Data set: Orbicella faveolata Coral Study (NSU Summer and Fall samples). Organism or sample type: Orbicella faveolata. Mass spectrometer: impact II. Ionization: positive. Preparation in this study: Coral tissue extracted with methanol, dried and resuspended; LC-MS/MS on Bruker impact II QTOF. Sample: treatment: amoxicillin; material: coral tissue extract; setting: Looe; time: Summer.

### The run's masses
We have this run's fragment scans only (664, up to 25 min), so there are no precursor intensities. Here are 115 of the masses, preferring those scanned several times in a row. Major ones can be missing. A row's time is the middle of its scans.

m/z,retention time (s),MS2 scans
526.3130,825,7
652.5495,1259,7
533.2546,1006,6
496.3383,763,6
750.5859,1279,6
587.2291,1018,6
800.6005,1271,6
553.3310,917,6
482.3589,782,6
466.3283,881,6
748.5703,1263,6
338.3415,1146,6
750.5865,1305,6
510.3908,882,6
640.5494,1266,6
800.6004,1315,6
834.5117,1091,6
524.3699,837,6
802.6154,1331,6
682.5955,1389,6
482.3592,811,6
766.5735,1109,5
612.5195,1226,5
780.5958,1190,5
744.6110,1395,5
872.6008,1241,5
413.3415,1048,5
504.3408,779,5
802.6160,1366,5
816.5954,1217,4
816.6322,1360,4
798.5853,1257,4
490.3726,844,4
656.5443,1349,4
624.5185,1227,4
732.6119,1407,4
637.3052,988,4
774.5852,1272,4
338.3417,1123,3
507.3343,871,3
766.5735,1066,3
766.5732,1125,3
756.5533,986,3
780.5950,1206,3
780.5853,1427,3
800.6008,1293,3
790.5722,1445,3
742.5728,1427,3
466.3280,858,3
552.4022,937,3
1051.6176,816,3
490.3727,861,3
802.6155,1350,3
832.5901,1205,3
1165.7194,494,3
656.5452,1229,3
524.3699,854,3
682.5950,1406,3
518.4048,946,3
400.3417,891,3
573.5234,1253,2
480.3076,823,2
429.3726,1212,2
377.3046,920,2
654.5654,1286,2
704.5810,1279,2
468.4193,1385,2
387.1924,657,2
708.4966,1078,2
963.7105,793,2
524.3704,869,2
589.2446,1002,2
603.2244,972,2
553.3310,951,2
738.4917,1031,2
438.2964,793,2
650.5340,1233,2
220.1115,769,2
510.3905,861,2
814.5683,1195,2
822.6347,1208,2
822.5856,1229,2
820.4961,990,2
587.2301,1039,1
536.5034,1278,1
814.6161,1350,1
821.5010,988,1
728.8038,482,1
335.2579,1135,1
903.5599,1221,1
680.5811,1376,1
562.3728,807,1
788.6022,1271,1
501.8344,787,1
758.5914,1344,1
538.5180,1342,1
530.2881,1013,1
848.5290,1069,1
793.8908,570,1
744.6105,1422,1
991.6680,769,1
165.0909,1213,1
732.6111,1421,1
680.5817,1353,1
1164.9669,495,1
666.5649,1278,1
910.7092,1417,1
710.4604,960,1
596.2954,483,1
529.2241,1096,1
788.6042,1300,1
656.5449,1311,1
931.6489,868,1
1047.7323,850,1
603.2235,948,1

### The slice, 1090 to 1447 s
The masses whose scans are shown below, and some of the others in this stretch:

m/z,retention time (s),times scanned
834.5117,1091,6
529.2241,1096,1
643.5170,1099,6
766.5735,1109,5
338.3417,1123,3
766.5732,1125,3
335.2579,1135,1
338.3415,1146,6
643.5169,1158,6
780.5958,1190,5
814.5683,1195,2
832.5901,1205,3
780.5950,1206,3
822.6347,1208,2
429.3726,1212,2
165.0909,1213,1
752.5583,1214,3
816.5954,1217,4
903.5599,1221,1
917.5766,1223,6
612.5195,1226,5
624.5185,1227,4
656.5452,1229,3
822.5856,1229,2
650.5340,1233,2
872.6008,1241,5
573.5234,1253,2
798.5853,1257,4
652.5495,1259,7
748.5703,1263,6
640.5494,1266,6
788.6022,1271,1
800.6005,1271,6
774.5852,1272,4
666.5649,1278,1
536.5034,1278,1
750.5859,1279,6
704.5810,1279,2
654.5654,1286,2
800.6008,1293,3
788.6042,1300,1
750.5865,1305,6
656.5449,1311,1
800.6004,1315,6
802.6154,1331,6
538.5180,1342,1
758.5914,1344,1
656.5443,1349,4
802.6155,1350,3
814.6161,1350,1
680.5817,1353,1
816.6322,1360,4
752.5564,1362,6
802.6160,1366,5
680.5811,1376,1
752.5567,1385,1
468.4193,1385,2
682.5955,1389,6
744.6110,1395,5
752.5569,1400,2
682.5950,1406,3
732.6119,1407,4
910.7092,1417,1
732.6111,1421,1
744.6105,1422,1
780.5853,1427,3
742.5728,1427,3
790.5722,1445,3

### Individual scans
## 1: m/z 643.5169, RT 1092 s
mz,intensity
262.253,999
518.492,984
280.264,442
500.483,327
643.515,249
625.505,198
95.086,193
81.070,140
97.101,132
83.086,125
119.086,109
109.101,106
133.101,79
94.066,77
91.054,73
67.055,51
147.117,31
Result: Ion C36H72N2O5P+, likely [M+H]+ of C36H71N2O5P; structure open. (p = 0.73).
Ranked candidates for C36H71N2O5P [M+H]+:
0.57 CCCCCCCCCC=CCCC=CC(O)C(COP(=O)(O)CCN)NC(=O)CCCCCCCCCCCCCCC
0.43 other
Annotated peaks:
m/z 643.515 C36H72N2O5P+ (precursor)
m/z 625.505 C36H70N2O4P+
m/z 518.492 C34H64NO2+
m/z 500.483 C34H62NO+
m/z 280.264 C18H34NO+
m/z 262.253 C18H32N+
m/z 133.101 C10H13+
m/z 119.086 C9H11+
m/z 109.101 C8H13+
m/z 97.101 C7H13+
m/z 95.086 C7H11+
m/z 94.066 C6H8N+
m/z 91.054 C7H7+
m/z 83.086 C6H11+
m/z 81.070 C6H9+
m/z 67.055 C5H7+

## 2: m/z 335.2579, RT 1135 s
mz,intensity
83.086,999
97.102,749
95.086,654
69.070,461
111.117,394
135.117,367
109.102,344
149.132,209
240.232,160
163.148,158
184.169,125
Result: Best ion formula, uncertain: C21H35O3+. A better scan would help confirm this. (p = 0.82).
Annotated peaks:
m/z 163.148 C12H19+
m/z 149.132 C11H17+
m/z 135.117 C10H15+
m/z 111.117 C8H15+
m/z 109.102 C8H13+
m/z 97.102 C7H13+
m/z 95.086 C7H11+
m/z 83.086 C6H11+
m/z 69.070 C5H9+

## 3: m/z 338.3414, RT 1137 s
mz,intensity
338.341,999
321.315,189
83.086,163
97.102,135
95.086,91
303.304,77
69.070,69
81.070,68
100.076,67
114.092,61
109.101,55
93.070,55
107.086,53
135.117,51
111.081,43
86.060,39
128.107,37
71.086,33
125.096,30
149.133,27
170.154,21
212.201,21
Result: Ion C22H44NO+, likely [M+H]+ of C22H43NO; structure open. (p = 0.94).
Annotated peaks:
m/z 338.341 C22H44NO+ (precursor)
m/z 321.315 C22H41O+
m/z 303.304 C22H39+
m/z 212.201 C13H26NO+
m/z 170.154 C10H20NO+
m/z 149.133 C11H17+
m/z 135.117 C10H15+
m/z 128.107 C7H14NO+
m/z 125.096 C8H13O+
m/z 114.092 C6H12NO+
m/z 111.081 C7H11O+
m/z 109.101 C8H13+
m/z 107.086 C8H11+
m/z 100.076 C5H10NO+
m/z 97.102 C7H13+
m/z 95.086 C7H11+
m/z 93.070 C7H9+
m/z 86.060 C4H8NO+
m/z 83.086 C6H11+
m/z 81.070 C6H9+
m/z 71.086 C5H11+
m/z 69.070 C5H9+

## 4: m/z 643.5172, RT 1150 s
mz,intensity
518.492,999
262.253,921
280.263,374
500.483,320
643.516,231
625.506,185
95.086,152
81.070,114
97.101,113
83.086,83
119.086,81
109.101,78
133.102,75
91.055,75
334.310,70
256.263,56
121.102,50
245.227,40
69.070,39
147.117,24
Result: Ion C36H72N2O5P+, likely [M+H]+ of C36H71N2O5P; structure open. (p = 0.73).
Ranked candidates for C36H71N2O5P [M+H]+:
0.57 CCCCCCCCCC=CCCC=CC(O)C(COP(=O)(O)CCN)NC(=O)CCCCCCCCCCCCCCC
0.43 other
Annotated peaks:
m/z 643.516 C36H72N2O5P+ (precursor)
m/z 625.506 C36H70N2O4P+
m/z 518.492 C34H64NO2+
m/z 500.483 C34H62NO+
m/z 334.310 C22H40NO+
m/z 280.263 C18H34NO+
m/z 262.253 C18H32N+
m/z 256.263 C16H34NO+
m/z 133.102 C10H13+
m/z 121.102 C9H13+
m/z 119.086 C9H11+
m/z 109.101 C8H13+
m/z 97.101 C7H13+
m/z 95.086 C7H11+
m/z 91.055 C7H7+
m/z 83.086 C6H11+
m/z 81.070 C6H9+

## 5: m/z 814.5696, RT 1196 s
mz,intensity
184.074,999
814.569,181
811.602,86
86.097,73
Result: Tentatively the lipid LPC 40:9 (C48H80NO7P, [M+H]+). A better scan would help confirm this. (p = 0.69).
Annotated peaks:
m/z 814.569 C48H81NO7P+ (precursor)
m/z 86.097 C5H12N+

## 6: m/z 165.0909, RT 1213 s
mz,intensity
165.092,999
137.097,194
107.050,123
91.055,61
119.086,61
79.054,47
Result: Ion C10H13O2+, likely [M+H]+ of C10H12O2; structure open. (p = 0.78).
Annotated peaks:
m/z 165.092 C10H13O2+ (precursor)
m/z 137.097 C9H13O+
m/z 119.086 C9H11+
m/z 107.050 C7H7O+
m/z 91.055 C7H7+
m/z 79.054 C6H7+

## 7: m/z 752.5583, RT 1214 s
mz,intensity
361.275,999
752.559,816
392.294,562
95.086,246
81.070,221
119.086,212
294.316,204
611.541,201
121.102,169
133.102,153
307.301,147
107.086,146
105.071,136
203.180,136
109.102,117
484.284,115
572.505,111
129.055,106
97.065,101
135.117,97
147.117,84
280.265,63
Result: Best ion formula, uncertain: C43H79NO7P+. (p = 0.71).
Annotated peaks:
m/z 752.559 C43H79NO7P+ (precursor)
m/z 611.541 C41H71O3+
m/z 572.505 C37H66NO3+
m/z 484.284 C25H43NO6P+
m/z 361.275 C23H37O3+
m/z 294.316 C20H40N+
m/z 203.180 C15H23+
m/z 147.117 C11H15+
m/z 135.117 C10H15+
m/z 133.102 C10H13+
m/z 129.055 C6H9O3+
m/z 121.102 C9H13+
m/z 119.086 C9H11+
m/z 109.102 C8H13+
m/z 107.086 C8H11+
m/z 105.071 C8H9+
m/z 97.065 C6H9O+
m/z 95.086 C7H11+
m/z 81.070 C6H9+

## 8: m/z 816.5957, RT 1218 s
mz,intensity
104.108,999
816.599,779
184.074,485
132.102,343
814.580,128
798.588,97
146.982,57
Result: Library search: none. No formula scored well. Small ions: 132.102 C6H14NO2+, 104.108 C5H14NO+.

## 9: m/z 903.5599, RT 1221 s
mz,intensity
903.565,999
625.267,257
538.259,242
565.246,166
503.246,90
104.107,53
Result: [M+H]+ of C55H74N4O7; a weak lead is C=Cc1c(C)c2cc3nc(c4c5nc(cc6[nH]c(cc1[nH]2)c(C)c6CC)C(C)=C5C(=O)OC4(O)C(=O)OC)C(CCC(=O)OCC=C(C)CCCC(C)CCCC(C)CCCC(C)C)C3C or something close to it. (p = 0.62).
Annotated peaks:
m/z 903.565 C55H75N4O7+ (precursor)
m/z 625.267 C35H37N4O7+
m/z 565.246 C33H33N4O5+
m/z 538.259 C34H36NO5+
m/z 503.246 C32H31N4O2+
m/z 104.107 C5H14NO+

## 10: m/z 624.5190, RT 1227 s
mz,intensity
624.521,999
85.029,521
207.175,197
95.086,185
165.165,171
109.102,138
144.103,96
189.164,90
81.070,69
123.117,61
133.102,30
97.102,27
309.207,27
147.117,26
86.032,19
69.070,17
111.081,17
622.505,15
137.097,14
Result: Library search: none. Ranked ion formulas (unconfirmed): C37H70NO6+ 0.86. Assuming C37H70NO6+: peaks explained: 309.207 C18H29O4+, 207.175 C14H23O+, 189.164 C14H21+, 165.165 C12H21+, 147.117 C11H15+, 133.102 C10H13+, 123.117 C9H15+, 109.102 C8H13+, 97.102 C7H13+, 95.086 C7H11+, 85.029 C4H5O2+, 81.070 C6H9+.

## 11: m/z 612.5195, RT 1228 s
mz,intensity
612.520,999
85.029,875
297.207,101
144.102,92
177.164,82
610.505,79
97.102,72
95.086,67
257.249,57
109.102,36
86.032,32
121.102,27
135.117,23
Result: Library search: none. Ranked ion formulas (unconfirmed): C36H70NO6+ 0.68. Assuming C36H70NO6+: peaks explained: 297.207 C17H29O4+, 177.164 C13H21+, 109.102 C8H13+, 97.102 C7H13+, 95.086 C7H11+, 85.029 C4H5O2+.

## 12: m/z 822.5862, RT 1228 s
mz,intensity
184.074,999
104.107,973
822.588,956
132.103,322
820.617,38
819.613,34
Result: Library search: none. No formula scored well. Small ions: 132.103 C6H14NO2+, 104.107 C5H14NO+.

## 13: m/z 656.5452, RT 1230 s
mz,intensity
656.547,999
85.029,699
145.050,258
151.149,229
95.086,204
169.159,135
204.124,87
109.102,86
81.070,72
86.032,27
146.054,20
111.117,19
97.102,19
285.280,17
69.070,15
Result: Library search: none. No formula scored well. Small ions: 169.159 C11H21O+, 151.149 C11H19+, 109.102 C8H13+, 95.086 C7H11+, 85.029 C4H5O2+, 81.070 C6H9+.

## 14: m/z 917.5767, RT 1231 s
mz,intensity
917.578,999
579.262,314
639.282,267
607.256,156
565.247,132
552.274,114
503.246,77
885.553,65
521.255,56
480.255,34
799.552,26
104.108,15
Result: Ion C56H77N4O7+, likely [M+H]+ of C56H76N4O7; structure open. A better scan would help confirm this. (p = 0.74).
Ranked candidates for C56H76N4O7 [M+H]+:
0.29 C=Cc1c(C)c2cc3nc(c4c5nc(cc6[nH]c(cc1[nH]2)c(C)c6CC)C(C)=C5C(=O)OC4(OC)C(=O)OC)C(CCC(=O)OCC=C(C)CCCC(C)CCCC(C)CCCC(C)C)C3C
0.20 C=Cc1c2[nH]c(c1C)C=C1N=C(C(=C(O)C(=O)OC)C3=NC(=CC4=NC(=C2)C(C)=C4CC)C(C)=C3C(=O)OC)C(CCC(=O)OCC=C(C)CCCC(C)CCCC(C)CCCC(C)C)C1C
0.51 other
Annotated peaks:
m/z 917.578 C56H77N4O7+ (precursor)
m/z 885.553 C55H73N4O6+
m/z 639.282 C36H39N4O7+
m/z 607.256 C35H35N4O6+
m/z 552.274 C35H38NO5+
m/z 503.246 C32H31N4O2+
m/z 480.255 C32H34NO3+
m/z 104.108 C5H14NO+

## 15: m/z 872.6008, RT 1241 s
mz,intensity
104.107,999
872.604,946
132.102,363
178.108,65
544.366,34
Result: Best ion formula, uncertain: C54H82NO8+.
Annotated peaks:
m/z 872.604 C54H82NO8+ (precursor)
m/z 178.108 C7H16NO4+
m/z 132.102 C6H14NO2+
m/z 104.107 C5H14NO+

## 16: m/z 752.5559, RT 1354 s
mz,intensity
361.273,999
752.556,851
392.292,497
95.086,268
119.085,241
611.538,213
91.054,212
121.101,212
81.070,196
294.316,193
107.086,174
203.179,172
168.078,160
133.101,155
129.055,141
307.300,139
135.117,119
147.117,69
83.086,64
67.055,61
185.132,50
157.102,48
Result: Ion C43H79NO7P+, likely [M+H]+ of C43H78NO7P; structure open. (p = 0.93). Likely class: Glycerophospholipids.
Annotated peaks:
m/z 752.556 C43H79NO7P+ (precursor)
m/z 392.292 C20H43NO4P+
m/z 361.273 C23H37O3+
m/z 307.300 C21H39O+
m/z 294.316 C20H40N+
m/z 203.179 C15H23+
m/z 185.132 C14H17+
m/z 168.078 C5H15NO3P+
m/z 157.102 C12H13+
m/z 147.117 C11H15+
m/z 135.117 C10H15+
m/z 133.101 C10H13+
m/z 129.055 C6H9O3+
m/z 121.101 C9H13+
m/z 119.085 C9H11+
m/z 107.086 C8H11+
m/z 95.086 C7H11+
m/z 91.054 C7H7+
m/z 83.086 C6H11+
m/z 81.070 C6H9+
m/z 67.055 C5H7+

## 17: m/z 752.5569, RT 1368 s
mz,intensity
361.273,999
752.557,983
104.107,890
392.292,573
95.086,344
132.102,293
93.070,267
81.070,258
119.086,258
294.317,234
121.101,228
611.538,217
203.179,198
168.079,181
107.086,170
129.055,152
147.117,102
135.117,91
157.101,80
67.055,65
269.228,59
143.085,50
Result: Ion C43H79NO7P+, likely [M+H]+ of C43H78NO7P; structure open. (p = 0.97).
Annotated peaks:
m/z 752.557 C43H79NO7P+ (precursor)
m/z 611.538 C41H71O3+
m/z 392.292 C20H43NO4P+
m/z 361.273 C23H37O3+
m/z 294.317 C20H40N+
m/z 269.228 C20H29+
m/z 203.179 C15H23+
m/z 168.079 C5H15NO3P+
m/z 157.101 C12H13+
m/z 147.117 C11H15+
m/z 143.085 C11H11+
m/z 135.117 C10H15+
m/z 132.102 C6H14NO2+
m/z 129.055 C6H9O3+
m/z 121.101 C9H13+
m/z 119.086 C9H11+
m/z 107.086 C8H11+
m/z 104.107 C5H14NO+
m/z 95.086 C7H11+
m/z 93.070 C7H9+
m/z 81.070 C6H9+
m/z 67.055 C5H7+

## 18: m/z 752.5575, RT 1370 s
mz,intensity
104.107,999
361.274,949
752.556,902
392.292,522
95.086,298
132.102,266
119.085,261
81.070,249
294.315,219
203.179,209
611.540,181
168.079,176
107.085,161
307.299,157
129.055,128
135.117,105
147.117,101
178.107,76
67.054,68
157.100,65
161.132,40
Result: Ion C43H79NO7P+, likely [M+H]+ of C43H78NO7P; structure open. (p = 0.98).
Annotated peaks:
m/z 752.556 C43H79NO7P+ (precursor)
m/z 611.540 C41H71O3+
m/z 392.292 C20H43NO4P+
m/z 361.274 C23H37O3+
m/z 307.299 C21H39O+
m/z 294.315 C20H40N+
m/z 203.179 C15H23+
m/z 178.107 C7H16NO4+
m/z 168.079 C5H15NO3P+
m/z 157.100 C12H13+
m/z 147.117 C11H15+
m/z 135.117 C10H15+
m/z 132.102 C6H14NO2+
m/z 129.055 C6H9O3+
m/z 119.085 C9H11+
m/z 107.085 C8H11+
m/z 104.107 C5H14NO+
m/z 95.086 C7H11+
m/z 81.070 C6H9+
m/z 67.054 C5H7+

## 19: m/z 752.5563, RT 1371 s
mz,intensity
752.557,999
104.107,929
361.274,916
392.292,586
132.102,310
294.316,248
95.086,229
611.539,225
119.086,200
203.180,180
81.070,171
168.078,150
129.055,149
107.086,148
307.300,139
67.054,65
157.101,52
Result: Ion C43H79NO7P+, likely [M+H]+ of C43H78NO7P; structure open. (p = 0.98).
Annotated peaks:
m/z 752.557 C43H79NO7P+ (precursor)
m/z 611.539 C41H71O3+
m/z 392.292 C20H43NO4P+
m/z 361.274 C23H37O3+
m/z 307.300 C21H39O+
m/z 294.316 C20H40N+
m/z 203.180 C15H23+
m/z 168.078 C5H15NO3P+
m/z 157.101 C12H13+
m/z 132.102 C6H14NO2+
m/z 129.055 C6H9O3+
m/z 119.086 C9H11+
m/z 107.086 C8H11+
m/z 104.107 C5H14NO+
m/z 95.086 C7H11+
m/z 81.070 C6H9+
m/z 67.054 C5H7+

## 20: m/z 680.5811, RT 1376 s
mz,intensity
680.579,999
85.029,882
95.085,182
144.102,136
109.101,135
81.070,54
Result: Precursor ion composition C41H78NO6+; no structure assigned.
Annotated peaks:
m/z 680.579 C41H78NO6+ (precursor)
m/z 109.101 C8H13+
m/z 95.085 C7H11+
m/z 85.029 C4H5O2+
m/z 81.070 C6H9+

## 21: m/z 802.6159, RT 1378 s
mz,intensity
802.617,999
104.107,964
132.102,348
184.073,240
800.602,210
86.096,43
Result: Ion C48H84NO8+, likely [M+H]+ of C48H83NO8; structure open. (p = 0.95). Likely class: Glycerolipids.
Annotated peaks:
m/z 802.617 C48H84NO8+ (precursor)
m/z 132.102 C6H14NO2+
m/z 104.107 C5H14NO+
m/z 86.096 C5H12N+

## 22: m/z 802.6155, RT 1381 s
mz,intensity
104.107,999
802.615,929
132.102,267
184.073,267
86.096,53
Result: Ion C48H84NO8+, likely [M+H]+ of C48H83NO8; structure open. (p = 0.92).
Annotated peaks:
m/z 802.615 C48H84NO8+ (precursor)
m/z 132.102 C6H14NO2+
m/z 104.107 C5H14NO+
m/z 86.096 C5H12N+

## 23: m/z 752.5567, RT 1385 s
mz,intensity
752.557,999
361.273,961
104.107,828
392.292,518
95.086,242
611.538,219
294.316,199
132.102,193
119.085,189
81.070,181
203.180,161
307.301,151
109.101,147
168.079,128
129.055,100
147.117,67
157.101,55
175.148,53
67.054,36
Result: Ion C43H79NO7P+, likely [M+H]+ of C43H78NO7P; structure open. (p = 0.98).
Annotated peaks:
m/z 752.557 C43H79NO7P+ (precursor)
m/z 611.538 C41H71O3+
m/z 392.292 C20H43NO4P+
m/z 361.273 C23H37O3+
m/z 307.301 C21H39O+
m/z 294.316 C20H40N+
m/z 203.180 C15H23+
m/z 175.148 C13H19+
m/z 168.079 C5H15NO3P+
m/z 157.101 C12H13+
m/z 147.117 C11H15+
m/z 132.102 C6H14NO2+
m/z 129.055 C6H9O3+
m/z 119.085 C9H11+
m/z 109.101 C8H13+
m/z 104.107 C5H14NO+
m/z 95.086 C7H11+
m/z 81.070 C6H9+

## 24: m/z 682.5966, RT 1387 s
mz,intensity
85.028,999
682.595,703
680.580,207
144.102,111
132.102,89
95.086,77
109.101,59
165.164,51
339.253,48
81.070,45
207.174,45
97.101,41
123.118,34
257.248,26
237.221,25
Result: The ion is best explained as C41H80NO6+.
Annotated peaks:
m/z 682.595 C41H80NO6+ (precursor)
m/z 339.253 C20H35O4+
m/z 207.174 C14H23O+
m/z 165.164 C12H21+
m/z 109.101 C8H13+
m/z 97.101 C7H13+
m/z 95.086 C7H11+
m/z 85.028 C4H5O2+
m/z 81.070 C6H9+

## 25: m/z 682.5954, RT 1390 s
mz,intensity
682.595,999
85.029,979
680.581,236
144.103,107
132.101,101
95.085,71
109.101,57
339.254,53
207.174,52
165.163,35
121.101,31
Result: Level 4: C41H80NO6+.
Annotated peaks:
m/z 682.595 C41H80NO6+ (precursor)
m/z 339.254 C20H35O4+
m/z 207.174 C14H23O+
m/z 109.101 C8H13+
m/z 95.085 C7H11+
m/z 85.029 C4H5O2+

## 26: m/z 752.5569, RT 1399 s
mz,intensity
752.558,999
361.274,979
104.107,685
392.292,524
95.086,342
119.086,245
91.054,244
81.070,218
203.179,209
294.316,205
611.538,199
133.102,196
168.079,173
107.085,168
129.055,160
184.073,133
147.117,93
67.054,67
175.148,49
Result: Composition C43H79NO7P+; not identified further. (p = 1.00).
Annotated peaks:
m/z 752.558 C43H79NO7P+ (precursor)
m/z 392.292 C20H43NO4P+
m/z 361.274 C23H37O3+
m/z 294.316 C20H40N+
m/z 203.179 C15H23+
m/z 175.148 C13H19+
m/z 168.079 C5H15NO3P+
m/z 147.117 C11H15+
m/z 133.102 C10H13+
m/z 129.055 C6H9O3+
m/z 119.086 C9H11+
m/z 107.085 C8H11+
m/z 104.107 C5H14NO+
m/z 95.086 C7H11+
m/z 91.054 C7H7+
m/z 81.070 C6H9+
m/z 67.054 C5H7+

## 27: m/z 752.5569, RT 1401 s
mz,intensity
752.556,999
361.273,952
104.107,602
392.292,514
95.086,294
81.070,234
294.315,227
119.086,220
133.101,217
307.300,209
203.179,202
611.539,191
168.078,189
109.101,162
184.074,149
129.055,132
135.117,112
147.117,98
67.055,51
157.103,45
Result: Composition C43H79NO7P+; not identified further. (p = 1.00).
Annotated peaks:
m/z 752.556 C43H79NO7P+ (precursor)
m/z 611.539 C41H71O3+
m/z 392.292 C20H43NO4P+
m/z 361.273 C23H37O3+
m/z 307.300 C21H39O+
m/z 294.315 C20H40N+
m/z 203.179 C15H23+
m/z 168.078 C5H15NO3P+
m/z 147.117 C11H15+
m/z 135.117 C10H15+
m/z 133.101 C10H13+
m/z 129.055 C6H9O3+
m/z 119.086 C9H11+
m/z 109.101 C8H13+
m/z 104.107 C5H14NO+
m/z 95.086 C7H11+
m/z 81.070 C6H9+
m/z 67.055 C5H7+

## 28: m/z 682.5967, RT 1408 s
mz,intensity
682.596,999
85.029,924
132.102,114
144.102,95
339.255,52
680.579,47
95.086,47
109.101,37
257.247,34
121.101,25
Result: The ion is best explained as C41H80NO6+.
Annotated peaks:
m/z 682.596 C41H80NO6+ (precursor)
m/z 95.086 C7H11+
m/z 85.029 C4H5O2+

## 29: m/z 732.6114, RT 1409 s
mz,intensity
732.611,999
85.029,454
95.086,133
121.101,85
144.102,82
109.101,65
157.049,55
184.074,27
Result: Formula only (level 4): ion C45H82NO6+; adduct uncertain.
Annotated peaks:
m/z 732.611 C45H82NO6+ (precursor)
m/z 157.049 C7H9O4+
m/z 121.101 C9H13+
m/z 109.101 C8H13+
m/z 95.086 C7H11+
m/z 85.029 C4H5O2+

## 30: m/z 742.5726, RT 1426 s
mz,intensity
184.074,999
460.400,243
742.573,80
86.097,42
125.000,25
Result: Ion C42H81NO7P+, likely [M+H]+ of C42H80NO7P; structure open. (p = 0.98).
Annotated peaks:
m/z 742.573 C42H81NO7P+ (precursor)
m/z 86.097 C5H12N+

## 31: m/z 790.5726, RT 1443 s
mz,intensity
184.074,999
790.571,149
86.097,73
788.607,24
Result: Composition C46H81NO7P+; not identified further. (p = 0.94). Likely class: Glycerophospholipids.
Annotated peaks:
m/z 790.571 C46H81NO7P+ (precursor)
m/z 86.097 C5H12N+

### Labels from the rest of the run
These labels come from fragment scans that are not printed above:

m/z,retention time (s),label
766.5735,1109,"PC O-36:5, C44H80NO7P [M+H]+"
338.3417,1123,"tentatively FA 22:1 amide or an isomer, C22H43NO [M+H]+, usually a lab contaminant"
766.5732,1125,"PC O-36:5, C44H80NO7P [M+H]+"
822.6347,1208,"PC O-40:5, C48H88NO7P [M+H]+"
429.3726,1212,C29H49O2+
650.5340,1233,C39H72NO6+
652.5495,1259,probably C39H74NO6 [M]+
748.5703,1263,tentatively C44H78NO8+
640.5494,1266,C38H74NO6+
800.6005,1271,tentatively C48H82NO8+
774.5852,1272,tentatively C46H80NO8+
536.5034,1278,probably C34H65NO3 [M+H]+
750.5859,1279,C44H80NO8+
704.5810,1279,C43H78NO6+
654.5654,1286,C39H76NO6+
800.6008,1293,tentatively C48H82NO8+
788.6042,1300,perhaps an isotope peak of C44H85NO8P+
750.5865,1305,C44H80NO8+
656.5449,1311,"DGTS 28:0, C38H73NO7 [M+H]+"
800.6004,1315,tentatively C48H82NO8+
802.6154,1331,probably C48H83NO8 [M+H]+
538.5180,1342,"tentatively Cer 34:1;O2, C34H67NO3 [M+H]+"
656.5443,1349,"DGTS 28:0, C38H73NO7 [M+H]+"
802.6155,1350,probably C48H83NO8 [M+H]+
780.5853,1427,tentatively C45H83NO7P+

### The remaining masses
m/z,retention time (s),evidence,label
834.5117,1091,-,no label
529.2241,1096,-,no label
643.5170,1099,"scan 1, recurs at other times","probably C36H71N2O5P [M+H]+ (perhaps background, or a peak's tail)"
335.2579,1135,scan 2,tentatively C21H35O3+
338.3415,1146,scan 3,probably C22H43NO [M+H]+
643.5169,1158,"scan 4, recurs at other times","probably C36H71N2O5P [M+H]+ (perhaps background, or a peak's tail)"
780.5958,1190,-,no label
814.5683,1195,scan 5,"tentatively LPC 40:9, C48H80NO7P [M+H]+"
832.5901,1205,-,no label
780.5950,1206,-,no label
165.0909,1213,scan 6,probably C10H12O2 [M+H]+
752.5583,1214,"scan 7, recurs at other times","tentatively C43H79NO7P+ (perhaps background, or a peak's tail)"
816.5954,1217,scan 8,no label
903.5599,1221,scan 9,"tentatively C=Cc1c(C)c2cc3nc(c4c5nc(cc6[nH]c(cc1[nH]2)c(C)c6CC)C(C)=C5C(=O)OC4(O)C(=O)OC)C(CCC(=O)OCC=C(C)CCCC(C)CCCC(C)CCCC(C)C)C3C or an isomer, C55H74N4O7 [M+H]+"
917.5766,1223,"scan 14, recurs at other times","probably C56H76N4O7 [M+H]+ (perhaps background, or a peak's tail)"
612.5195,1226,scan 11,no label
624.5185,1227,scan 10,no label
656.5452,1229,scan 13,no label
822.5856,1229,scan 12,no label
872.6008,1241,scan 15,tentatively C54H82NO8+
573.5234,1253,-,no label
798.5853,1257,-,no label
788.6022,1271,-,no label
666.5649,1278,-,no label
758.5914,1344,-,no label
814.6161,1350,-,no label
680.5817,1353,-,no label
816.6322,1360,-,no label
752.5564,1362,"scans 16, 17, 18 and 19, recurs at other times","probably C43H78NO7P [M+H]+ (perhaps background, or a peak's tail)"
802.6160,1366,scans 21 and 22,probably C48H83NO8 [M+H]+
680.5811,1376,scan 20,C41H78NO6+
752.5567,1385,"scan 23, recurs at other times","probably C43H78NO7P [M+H]+ (perhaps background, or a peak's tail)"
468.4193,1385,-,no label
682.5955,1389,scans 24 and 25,C41H80NO6+
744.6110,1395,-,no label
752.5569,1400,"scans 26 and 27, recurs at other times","C43H79NO7P+ (perhaps background, or a peak's tail)"
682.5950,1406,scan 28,C41H80NO6+
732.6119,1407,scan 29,C45H82NO6+
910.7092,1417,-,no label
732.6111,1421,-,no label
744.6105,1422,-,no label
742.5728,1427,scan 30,probably C42H80NO7P [M+H]+
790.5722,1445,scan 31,C46H81NO7P+